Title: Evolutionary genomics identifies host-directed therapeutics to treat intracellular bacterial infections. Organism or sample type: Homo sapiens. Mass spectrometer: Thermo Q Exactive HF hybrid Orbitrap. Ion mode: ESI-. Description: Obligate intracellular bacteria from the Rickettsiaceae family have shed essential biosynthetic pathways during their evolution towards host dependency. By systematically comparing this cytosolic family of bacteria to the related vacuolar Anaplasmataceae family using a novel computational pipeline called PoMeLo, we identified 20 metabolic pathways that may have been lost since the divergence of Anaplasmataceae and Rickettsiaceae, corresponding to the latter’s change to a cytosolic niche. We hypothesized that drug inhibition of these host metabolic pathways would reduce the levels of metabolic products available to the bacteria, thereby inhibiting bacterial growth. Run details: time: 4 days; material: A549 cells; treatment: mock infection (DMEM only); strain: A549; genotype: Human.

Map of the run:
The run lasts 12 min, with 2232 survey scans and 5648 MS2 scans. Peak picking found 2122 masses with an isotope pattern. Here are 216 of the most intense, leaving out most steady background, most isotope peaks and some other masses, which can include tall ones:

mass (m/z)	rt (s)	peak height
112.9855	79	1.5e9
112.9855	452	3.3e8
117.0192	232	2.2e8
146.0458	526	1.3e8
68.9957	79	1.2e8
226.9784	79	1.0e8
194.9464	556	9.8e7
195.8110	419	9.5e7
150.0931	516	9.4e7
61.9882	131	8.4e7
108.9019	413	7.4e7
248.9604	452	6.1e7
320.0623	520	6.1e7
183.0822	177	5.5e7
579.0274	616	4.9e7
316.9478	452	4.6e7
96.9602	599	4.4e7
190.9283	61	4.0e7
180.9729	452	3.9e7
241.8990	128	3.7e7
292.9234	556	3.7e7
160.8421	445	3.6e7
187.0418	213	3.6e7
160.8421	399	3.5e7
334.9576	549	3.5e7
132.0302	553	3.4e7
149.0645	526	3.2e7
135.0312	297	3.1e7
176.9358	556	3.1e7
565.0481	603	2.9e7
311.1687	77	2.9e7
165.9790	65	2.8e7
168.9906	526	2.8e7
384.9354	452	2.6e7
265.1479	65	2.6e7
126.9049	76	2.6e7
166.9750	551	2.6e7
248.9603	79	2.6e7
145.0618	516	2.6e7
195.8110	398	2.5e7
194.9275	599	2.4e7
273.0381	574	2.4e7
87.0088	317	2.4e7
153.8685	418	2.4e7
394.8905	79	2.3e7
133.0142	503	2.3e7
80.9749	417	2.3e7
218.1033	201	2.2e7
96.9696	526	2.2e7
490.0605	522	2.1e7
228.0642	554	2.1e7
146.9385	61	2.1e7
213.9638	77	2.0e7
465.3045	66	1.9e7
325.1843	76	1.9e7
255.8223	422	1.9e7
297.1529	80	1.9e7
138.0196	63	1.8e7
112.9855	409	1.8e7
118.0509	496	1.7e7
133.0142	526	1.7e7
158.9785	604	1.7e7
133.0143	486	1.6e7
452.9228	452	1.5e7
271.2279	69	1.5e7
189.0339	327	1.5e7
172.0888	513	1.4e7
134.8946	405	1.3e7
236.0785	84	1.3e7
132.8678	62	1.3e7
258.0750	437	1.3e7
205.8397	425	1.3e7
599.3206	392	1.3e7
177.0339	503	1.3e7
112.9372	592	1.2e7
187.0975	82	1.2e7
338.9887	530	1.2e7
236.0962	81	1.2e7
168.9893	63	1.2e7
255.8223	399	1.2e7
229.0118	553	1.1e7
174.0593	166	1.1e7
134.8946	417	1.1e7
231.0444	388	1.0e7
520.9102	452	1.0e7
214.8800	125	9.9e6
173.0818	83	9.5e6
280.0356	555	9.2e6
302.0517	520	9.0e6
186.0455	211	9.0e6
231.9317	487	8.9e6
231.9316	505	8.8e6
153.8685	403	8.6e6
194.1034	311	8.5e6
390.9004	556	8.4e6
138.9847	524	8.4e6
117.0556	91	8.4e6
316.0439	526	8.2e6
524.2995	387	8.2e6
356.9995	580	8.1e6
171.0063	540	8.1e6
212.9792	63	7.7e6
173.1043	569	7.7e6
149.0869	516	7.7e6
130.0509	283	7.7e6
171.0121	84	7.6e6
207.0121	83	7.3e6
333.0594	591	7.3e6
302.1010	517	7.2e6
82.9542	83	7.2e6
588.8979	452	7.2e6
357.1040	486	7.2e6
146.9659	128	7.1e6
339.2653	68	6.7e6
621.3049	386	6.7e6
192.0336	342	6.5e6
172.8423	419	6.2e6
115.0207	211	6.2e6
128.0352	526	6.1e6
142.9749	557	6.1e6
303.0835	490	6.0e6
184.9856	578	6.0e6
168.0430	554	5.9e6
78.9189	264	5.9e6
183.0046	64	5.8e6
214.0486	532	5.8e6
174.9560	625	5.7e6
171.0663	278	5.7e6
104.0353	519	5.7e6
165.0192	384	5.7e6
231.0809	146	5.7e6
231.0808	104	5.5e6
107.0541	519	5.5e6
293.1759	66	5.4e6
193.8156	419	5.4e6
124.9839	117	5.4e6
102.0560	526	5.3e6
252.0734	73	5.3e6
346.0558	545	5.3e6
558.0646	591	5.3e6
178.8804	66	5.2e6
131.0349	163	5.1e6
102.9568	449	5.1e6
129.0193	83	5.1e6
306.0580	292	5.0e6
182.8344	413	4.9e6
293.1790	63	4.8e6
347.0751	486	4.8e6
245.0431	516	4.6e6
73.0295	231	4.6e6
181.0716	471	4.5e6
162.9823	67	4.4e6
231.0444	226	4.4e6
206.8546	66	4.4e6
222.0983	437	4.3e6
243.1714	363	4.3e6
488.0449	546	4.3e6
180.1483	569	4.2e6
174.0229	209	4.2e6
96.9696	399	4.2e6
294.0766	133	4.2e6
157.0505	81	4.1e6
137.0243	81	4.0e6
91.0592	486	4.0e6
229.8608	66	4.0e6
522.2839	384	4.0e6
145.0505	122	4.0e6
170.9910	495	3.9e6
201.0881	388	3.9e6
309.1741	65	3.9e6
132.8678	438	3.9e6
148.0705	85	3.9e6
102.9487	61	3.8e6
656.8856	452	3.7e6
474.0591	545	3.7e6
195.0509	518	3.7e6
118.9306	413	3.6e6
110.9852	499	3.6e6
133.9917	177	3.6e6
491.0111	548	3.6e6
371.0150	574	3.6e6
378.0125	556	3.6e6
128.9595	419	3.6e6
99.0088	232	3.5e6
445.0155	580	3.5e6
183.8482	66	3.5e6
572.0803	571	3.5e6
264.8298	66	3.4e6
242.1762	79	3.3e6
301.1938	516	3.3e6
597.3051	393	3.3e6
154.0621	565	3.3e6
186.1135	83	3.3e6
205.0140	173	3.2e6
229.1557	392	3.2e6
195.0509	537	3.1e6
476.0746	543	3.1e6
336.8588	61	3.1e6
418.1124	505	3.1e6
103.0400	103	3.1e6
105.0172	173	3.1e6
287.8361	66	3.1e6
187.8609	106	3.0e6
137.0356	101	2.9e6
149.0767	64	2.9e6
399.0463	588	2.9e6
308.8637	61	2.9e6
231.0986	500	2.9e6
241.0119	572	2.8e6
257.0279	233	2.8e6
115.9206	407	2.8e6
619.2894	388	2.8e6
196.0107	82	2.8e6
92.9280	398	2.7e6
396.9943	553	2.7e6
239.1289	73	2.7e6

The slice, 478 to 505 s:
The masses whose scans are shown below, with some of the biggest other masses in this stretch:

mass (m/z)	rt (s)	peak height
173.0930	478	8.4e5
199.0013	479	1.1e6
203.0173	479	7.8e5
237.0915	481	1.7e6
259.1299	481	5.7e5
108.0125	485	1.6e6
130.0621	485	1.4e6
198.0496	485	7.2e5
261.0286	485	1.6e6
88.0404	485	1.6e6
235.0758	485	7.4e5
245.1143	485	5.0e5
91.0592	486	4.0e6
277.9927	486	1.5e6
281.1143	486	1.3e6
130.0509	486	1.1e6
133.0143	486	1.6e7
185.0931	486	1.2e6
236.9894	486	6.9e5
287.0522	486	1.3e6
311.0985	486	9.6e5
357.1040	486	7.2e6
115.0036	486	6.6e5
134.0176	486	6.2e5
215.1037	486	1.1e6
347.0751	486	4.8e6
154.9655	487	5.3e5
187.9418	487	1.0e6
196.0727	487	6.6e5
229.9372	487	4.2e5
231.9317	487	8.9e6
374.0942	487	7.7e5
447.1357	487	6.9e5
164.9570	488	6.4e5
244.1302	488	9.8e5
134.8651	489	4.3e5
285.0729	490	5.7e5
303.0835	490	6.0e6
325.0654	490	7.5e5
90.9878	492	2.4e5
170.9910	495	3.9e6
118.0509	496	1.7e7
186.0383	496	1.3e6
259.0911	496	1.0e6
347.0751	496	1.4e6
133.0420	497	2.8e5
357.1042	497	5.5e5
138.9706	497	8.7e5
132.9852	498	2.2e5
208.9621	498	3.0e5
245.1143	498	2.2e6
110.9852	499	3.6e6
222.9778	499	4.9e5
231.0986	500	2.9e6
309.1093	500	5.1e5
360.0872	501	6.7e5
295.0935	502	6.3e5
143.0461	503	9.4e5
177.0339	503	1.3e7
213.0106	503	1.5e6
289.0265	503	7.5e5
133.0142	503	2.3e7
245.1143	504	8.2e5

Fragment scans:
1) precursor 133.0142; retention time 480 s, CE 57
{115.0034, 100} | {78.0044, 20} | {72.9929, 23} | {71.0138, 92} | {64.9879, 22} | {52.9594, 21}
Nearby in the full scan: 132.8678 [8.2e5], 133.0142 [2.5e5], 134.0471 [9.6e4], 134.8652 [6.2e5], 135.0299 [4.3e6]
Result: Composition C4H5O5-; not identified further.
Peak assignments:
115.0034: C4H3O4-
72.9929: C2HO3-
71.0138: C3H3O2-

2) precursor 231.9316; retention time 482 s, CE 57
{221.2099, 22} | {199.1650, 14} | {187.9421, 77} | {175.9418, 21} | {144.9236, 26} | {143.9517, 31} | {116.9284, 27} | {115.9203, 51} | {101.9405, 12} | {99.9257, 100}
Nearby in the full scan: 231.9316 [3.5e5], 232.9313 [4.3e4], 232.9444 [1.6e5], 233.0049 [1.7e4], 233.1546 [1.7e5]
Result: Likely inorganic or metal-containing ion.

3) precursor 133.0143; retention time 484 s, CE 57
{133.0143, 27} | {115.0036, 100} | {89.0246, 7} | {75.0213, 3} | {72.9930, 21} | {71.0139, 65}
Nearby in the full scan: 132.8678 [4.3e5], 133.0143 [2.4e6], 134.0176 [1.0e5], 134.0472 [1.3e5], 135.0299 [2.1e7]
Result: Composition C4H5O5-; not identified further.
Peak assignments:
133.0143: C4H5O5- (precursor)
115.0036: C4H3O4-
89.0246: C3H5O3-
72.9930: C2HO3-
71.0139: C3H3O2-

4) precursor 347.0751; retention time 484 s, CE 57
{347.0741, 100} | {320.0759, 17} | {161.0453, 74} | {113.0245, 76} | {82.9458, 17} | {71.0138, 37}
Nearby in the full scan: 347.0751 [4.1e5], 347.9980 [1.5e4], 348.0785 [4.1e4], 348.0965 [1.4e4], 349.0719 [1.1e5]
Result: C11H20ClO10-; most likely C11H20O10 as [M+Cl]-. No structure assigned. Another ion of the same compound would help confirm this.
Peak assignments:
347.0741: C11H20ClO10- (precursor)
161.0453: C6H9O5-
113.0245: C5H5O3-
71.0138: C3H3O2-

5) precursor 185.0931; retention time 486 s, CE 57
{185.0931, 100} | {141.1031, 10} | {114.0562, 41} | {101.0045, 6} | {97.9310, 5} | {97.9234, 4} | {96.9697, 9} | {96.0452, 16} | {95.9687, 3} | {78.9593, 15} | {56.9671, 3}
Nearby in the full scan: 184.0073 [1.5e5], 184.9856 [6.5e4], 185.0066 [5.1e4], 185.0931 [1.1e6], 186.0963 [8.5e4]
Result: [M-H]- of C8H14N2O3; probably Alanyl-proline, CC(N)C(=O)N1CCCC1C(=O)O or a near isomer.
Peak assignments:
185.0931: C8H13N2O3- (precursor)
141.1031: C7H13N2O-
114.0562: C5H8NO2-
96.0452: C5H6NO-

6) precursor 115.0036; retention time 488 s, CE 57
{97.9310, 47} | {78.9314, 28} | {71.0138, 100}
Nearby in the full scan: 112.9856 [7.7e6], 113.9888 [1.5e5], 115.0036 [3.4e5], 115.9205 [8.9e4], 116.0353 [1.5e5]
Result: Composition C4H3O4-; not identified further.
Peak assignments:
71.0138: C3H3O2-

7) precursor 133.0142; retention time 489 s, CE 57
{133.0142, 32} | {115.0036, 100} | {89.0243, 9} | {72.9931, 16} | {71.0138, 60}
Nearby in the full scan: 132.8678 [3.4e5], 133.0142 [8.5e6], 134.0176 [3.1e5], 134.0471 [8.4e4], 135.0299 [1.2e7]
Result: Composition C4H5O5-; not identified further. Class: Hydroxy acids and derivatives.
Peak assignments:
133.0142: C4H5O5- (precursor)
115.0036: C4H3O4-
89.0243: C3H5O3-
72.9931: C2HO3-
71.0138: C3H3O2-

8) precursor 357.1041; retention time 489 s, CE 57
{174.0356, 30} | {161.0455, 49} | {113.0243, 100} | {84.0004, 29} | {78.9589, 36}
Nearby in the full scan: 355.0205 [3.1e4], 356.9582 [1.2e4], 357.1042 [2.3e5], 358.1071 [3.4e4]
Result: Elutes with scan 4, and together they fit one molecule, C11H20O10, as [M+Cl]- there and [M+HCOO]- here. So this ion is probably C12H21O12-.
Peak assignments:
161.0455: C6H9O5-
113.0243: C5H5O3-
Candidates for C12H22O12 [M-H]-, with the chance of each:
OCC1OC(OC2(O)C(O)OC(CO)C(O)C2O)C(O)C(O)C1O: 11%
O=C(C(O)C(O)C(O)C(O)C(O)CO)C1OC(O)C(O)C(O)C1O: 5%
something else: 84%

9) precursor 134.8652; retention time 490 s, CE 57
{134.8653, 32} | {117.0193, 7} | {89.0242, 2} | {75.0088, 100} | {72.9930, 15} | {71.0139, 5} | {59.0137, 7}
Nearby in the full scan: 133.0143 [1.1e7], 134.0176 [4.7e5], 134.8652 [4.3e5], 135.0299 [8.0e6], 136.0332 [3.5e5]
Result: No confident formula. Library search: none. The spectrum may be mixed.

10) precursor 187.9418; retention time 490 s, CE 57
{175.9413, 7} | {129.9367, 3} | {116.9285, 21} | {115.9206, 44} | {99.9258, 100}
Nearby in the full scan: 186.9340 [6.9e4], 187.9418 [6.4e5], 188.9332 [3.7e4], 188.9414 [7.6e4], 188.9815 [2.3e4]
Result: Likely inorganic or metal-containing ion.

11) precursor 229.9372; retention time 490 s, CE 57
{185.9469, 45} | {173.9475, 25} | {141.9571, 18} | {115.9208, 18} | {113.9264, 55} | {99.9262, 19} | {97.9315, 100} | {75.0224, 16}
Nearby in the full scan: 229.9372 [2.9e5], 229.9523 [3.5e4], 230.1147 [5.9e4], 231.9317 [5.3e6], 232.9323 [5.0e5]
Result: Likely inorganic or metal-containing ion.

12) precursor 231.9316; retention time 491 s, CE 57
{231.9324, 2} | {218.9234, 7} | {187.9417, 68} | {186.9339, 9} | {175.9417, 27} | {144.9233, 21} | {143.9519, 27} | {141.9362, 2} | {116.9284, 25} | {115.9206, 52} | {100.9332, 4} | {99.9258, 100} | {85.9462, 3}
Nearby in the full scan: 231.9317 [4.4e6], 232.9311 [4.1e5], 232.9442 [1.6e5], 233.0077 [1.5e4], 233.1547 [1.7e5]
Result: Likely inorganic or metal-containing ion.

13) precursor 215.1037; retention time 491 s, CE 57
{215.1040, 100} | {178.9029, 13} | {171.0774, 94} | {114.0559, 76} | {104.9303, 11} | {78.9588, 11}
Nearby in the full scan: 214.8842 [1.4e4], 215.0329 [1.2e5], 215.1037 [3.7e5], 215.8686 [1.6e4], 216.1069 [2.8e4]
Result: [M-H]- of C9H16N2O4; probably H-thr-pro-oh, CC(O)C(N)C(=O)N1CCCC1C(=O)O or a near isomer. Class: Carboxylic acids and derivatives.
Peak assignments:
215.1040: C9H15N2O4- (precursor)
171.0774: C7H11N2O3-
114.0559: C5H8NO2-

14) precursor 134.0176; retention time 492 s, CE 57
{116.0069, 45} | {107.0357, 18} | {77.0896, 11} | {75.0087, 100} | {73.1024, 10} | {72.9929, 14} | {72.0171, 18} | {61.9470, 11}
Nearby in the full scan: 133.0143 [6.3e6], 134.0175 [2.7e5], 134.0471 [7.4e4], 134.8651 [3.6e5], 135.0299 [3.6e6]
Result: [M-H]- of C4H6O5, probably Malic acid, O=C(O)CC(O)C(=O)O. The selected precursor is its M+1 isotope peak.

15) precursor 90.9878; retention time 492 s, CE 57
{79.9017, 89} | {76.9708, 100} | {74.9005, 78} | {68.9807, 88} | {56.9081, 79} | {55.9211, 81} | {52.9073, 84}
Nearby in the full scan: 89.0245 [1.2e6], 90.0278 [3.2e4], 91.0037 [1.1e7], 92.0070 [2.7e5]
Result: Likely inorganic or metal-containing ion. The spectrum may be mixed.

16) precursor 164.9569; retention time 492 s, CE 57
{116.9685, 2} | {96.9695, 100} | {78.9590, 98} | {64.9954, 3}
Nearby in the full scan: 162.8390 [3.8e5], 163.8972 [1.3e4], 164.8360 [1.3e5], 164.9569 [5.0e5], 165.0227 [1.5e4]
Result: Likely inorganic or metal-containing ion.

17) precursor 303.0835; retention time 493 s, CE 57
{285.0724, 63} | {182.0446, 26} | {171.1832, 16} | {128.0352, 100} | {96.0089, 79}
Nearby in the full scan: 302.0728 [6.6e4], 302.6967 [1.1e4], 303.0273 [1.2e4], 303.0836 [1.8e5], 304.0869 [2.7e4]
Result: Composition C11H15N2O8-; not identified further.
Peak assignments:
285.0724: C11H13N2O7-
128.0352: C5H6NO3-
96.0089: C4H2NO2-

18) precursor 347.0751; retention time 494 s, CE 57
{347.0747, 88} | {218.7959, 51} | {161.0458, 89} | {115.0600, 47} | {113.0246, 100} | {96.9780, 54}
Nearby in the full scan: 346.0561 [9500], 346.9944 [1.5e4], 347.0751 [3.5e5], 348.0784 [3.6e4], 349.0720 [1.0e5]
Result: Best ion formula, uncertain: C11H20ClO10-. Another ion of the same compound would help confirm this.
Peak assignments:
347.0747: C11H20ClO10- (precursor)
161.0458: C6H9O5-
113.0246: C5H5O3-

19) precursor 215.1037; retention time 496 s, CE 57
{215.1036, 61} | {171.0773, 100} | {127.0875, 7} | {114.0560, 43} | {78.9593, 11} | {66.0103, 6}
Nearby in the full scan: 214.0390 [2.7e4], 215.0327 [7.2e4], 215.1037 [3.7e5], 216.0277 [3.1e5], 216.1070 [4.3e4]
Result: [M-H]- of C9H16N2O4; probably H-thr-pro-oh, CC(O)C(N)C(=O)N1CCCC1C(=O)O or a near isomer. Class: Carboxylic acids and derivatives.
Peak assignments:
215.1036: C9H15N2O4- (precursor)
171.0773: C7H11N2O3-
127.0875: C6H11N2O-
114.0560: C5H8NO2-

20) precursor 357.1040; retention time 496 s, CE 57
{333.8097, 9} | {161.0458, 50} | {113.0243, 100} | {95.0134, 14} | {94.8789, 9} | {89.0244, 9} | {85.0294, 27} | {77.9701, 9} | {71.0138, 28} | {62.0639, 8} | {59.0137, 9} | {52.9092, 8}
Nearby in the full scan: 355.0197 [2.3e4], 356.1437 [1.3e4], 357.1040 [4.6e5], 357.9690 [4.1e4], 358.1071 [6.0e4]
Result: Composition C12H21O12-; not identified further.
Peak assignments:
161.0458: C6H9O5-
113.0243: C5H5O3-
95.0134: C5H3O2-
89.0244: C3H5O3-
85.0294: C4H5O2-
71.0138: C3H3O2-
59.0137: C2H3O2-

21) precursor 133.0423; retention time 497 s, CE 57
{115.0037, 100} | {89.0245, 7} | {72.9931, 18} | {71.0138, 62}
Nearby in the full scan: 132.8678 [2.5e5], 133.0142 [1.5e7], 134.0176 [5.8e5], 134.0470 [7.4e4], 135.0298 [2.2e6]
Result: No confident formula. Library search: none. The spectrum may be mixed.

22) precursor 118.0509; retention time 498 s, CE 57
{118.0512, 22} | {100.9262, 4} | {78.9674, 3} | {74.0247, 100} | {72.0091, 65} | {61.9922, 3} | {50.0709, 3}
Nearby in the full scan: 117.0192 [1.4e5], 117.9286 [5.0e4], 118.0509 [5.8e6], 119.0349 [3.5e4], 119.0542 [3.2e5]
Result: [M-H]- of C4H9NO3, probably threonine, CC(O)C(N)C(=O)O.
Peak assignments:
118.0512: C4H8NO3- (precursor)
74.0247: C2H4NO2- glycinate
72.0091: C2H2NO2-
Candidates for C4H9NO3 [M-H]-, with the chance of each:
threonine, CC(O)C(N)C(=O)O: 85%
2,3-dihydroxybutanamide, CC(O)C(O)C(N)=O: 6%
something else: 9%

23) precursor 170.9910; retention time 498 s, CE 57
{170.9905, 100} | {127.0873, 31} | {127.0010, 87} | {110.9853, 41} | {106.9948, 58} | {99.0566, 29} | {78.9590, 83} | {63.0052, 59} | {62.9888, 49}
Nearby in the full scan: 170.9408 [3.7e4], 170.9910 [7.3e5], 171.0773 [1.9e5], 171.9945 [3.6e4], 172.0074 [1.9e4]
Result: C4H2F3O4-; most likely C4H3F3O4 as [M-H]-. No structure assigned.
Peak assignments:
170.9905: C4H2F3O4- (precursor)
127.0010: C3H2F3O2-
106.9948: C3HF2O2-
63.0052: C2HF2-
62.9888: CFO2-
Candidates for C4H3F3O4 [M-H]-, with the chance of each:
2-(trifluoromethyl)propanedioic acid, O=C(O)C(C(=O)O)C(F)(F)F: 23%
2,2,3-trifluorobutanedioic acid, O=C(O)C(F)C(F)(F)C(=O)O: 23%
something else: 54%

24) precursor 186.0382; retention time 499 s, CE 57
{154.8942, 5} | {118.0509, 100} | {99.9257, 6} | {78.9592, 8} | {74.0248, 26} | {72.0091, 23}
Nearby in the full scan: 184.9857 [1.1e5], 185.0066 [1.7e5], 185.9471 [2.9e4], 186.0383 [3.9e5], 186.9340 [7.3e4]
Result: Appears at about the same time as scan 22, and the two masses fit one molecule, C4H9NO3, as [M-H]- there and [M-H+HCOONa]- here. [M-H+HCOONa]- of C4H9NO3, probably threonine, CC(O)C(N)C(=O)O. Another ion of the same compound would help confirm this.
Peak assignments:
118.0509: C4H8NO3-
74.0248: C2H4NO2- glycinate
72.0091: C2H2NO2-

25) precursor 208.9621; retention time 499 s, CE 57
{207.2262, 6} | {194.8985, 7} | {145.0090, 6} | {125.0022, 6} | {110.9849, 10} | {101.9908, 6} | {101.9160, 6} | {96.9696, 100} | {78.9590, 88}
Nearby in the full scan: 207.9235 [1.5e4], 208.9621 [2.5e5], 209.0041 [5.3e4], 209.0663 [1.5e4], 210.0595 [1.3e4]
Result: Likely inorganic or metal-containing ion.

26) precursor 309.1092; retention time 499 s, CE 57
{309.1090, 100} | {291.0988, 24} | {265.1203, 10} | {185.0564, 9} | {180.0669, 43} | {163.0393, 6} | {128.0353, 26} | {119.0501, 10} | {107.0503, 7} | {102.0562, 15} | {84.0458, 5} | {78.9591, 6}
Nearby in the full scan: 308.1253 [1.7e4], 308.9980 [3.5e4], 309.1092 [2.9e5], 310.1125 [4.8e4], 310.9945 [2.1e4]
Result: [M-H]- of C14H18N2O6; probably tyrosylglutamic acid, NC(Cc1ccc(O)cc1)C(=O)NC(CCC(=O)O)C(=O)O or a near isomer. Class: Carboxylic acids and derivatives.
Peak assignments:
309.1090: C14H17N2O6- (precursor)
291.0988: C14H15N2O5-
185.0564: C7H9N2O4-
180.0669: C9H10NO3-
163.0393: C9H7O3-
128.0353: C5H6NO3-
119.0501: C8H7O-
107.0503: C7H7O-
102.0562: C4H8NO2-
84.0458: C4H6NO-

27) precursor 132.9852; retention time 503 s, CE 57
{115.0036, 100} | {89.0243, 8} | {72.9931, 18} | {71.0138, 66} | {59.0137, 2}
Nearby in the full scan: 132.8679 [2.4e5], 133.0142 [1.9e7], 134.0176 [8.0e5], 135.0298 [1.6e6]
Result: No confident formula. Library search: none. The spectrum may be mixed.

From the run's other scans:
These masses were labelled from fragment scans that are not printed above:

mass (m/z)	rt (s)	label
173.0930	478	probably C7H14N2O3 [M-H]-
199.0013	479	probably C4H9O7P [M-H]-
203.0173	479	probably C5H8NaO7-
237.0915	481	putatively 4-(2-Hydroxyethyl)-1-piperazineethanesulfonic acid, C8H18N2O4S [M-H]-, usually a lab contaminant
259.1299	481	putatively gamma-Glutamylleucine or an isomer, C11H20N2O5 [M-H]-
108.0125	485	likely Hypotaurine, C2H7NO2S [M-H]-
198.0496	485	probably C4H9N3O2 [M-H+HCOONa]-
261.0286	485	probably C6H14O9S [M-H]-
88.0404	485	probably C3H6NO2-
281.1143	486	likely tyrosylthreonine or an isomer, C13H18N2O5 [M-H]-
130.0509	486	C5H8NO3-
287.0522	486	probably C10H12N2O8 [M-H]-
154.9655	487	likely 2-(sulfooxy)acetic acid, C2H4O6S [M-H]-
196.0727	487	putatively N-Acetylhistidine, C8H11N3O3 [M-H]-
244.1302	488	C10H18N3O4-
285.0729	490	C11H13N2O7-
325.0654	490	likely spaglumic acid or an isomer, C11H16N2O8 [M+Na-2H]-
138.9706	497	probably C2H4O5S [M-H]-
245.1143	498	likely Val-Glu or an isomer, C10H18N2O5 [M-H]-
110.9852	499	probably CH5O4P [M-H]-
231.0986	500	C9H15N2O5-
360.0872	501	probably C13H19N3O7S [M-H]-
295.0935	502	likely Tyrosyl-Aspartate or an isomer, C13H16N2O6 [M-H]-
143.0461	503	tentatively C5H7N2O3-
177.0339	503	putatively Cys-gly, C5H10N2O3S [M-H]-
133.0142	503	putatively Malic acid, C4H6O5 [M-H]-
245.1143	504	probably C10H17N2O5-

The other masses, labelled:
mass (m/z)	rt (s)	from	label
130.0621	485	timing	probably [M-H]- of the molecule that gives 198.0496 (C4H9N3O2)
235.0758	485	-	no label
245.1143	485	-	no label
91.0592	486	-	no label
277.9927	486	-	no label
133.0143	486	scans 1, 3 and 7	C4H5O5-
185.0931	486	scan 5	likely Alanyl-proline or an isomer, C8H14N2O3 [M-H]-
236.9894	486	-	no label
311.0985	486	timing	probably [M-H]- of the molecule that gives 347.0751 (C11H20O10)
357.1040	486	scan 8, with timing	probably [M+HCOO]- of the molecule that gives 347.0751 (C11H20O10)
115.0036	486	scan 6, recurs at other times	C4H3O4- (perhaps background, or a peak's tail)
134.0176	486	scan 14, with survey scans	probably an isotope peak of 133.0143
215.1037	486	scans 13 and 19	likely H-thr-pro-oh or an isomer, C9H16N2O4 [M-H]-
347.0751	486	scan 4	probably C11H20O10 [M+Cl]-
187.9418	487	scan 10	probably an inorganic or metal-containing ion
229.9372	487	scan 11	probably an inorganic or metal-containing ion
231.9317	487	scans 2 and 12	probably an inorganic or metal-containing ion
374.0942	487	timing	probably [M+NO3]- of the molecule that gives 347.0751 (C11H20O10)
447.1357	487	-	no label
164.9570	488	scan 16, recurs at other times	probably an inorganic or metal-containing ion (perhaps background, or a peak's tail)
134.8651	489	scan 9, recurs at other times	no label (perhaps background, or a peak's tail)
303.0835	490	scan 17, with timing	probably [M-H]- of the molecule that gives 325.0654 (likely spaglumic acid or an isomer)
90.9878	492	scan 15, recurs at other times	probably an inorganic or metal-containing ion (perhaps background, or a peak's tail)
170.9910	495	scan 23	probably C4H3F3O4 [M-H]-
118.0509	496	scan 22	likely threonine, C4H9NO3 [M-H]-
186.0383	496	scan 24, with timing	probably [M-H+HCOONa]- of the molecule that gives 118.0509 (likely threonine)
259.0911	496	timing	probably [2M+Na-2H]- of the molecule that gives 118.0509 (likely threonine)
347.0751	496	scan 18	tentatively C11H20ClO10-
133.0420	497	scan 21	no label
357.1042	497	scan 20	C12H21O12-
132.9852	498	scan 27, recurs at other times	no label (perhaps background, or a peak's tail)
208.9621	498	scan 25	probably an inorganic or metal-containing ion
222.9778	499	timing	probably [2M-H]- of the molecule that gives 110.9852 (CH5O4P)
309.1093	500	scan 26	likely tyrosylglutamic acid or an isomer, C14H18N2O6 [M-H]-
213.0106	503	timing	probably [M+Cl]- of the molecule that gives 177.0339 (putatively Cys-gly)
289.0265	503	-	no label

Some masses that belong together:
- At 485 s, 2 masses probably come from one molecule, C4H9N3O2: 198.0496 [M-H+HCOONa]- and 130.0621 [M-H]-.
- At 486 s, 4 masses probably come from one molecule, C11H20O10: 347.0751 [M+Cl]-, 311.0985 [M-H]-, 357.1040 [M+HCOO]- and 374.0942 [M+NO3]-.
- At 490 s, 2 masses probably come from one molecule, likely spaglumic acid or an isomer (C11H16N2O8): 325.0654 [M+Na-2H]- and 303.0835 [M-H]-.
- At 496 s, 3 masses probably come from one molecule, likely threonine (C4H9NO3): 118.0509 [M-H]-, 186.0383 [M-H+HCOONa]- and 259.0911 [2M+Na-2H]-.
- At 499 s, 2 masses probably come from one molecule, CH5O4P: 110.9852 [M-H]- and 222.9778 [2M-H]-.
- At 503 s, 2 masses probably come from one molecule, putatively Cys-gly (C5H10N2O3S): 177.0339 [M-H]- and 213.0106 [M+Cl]-.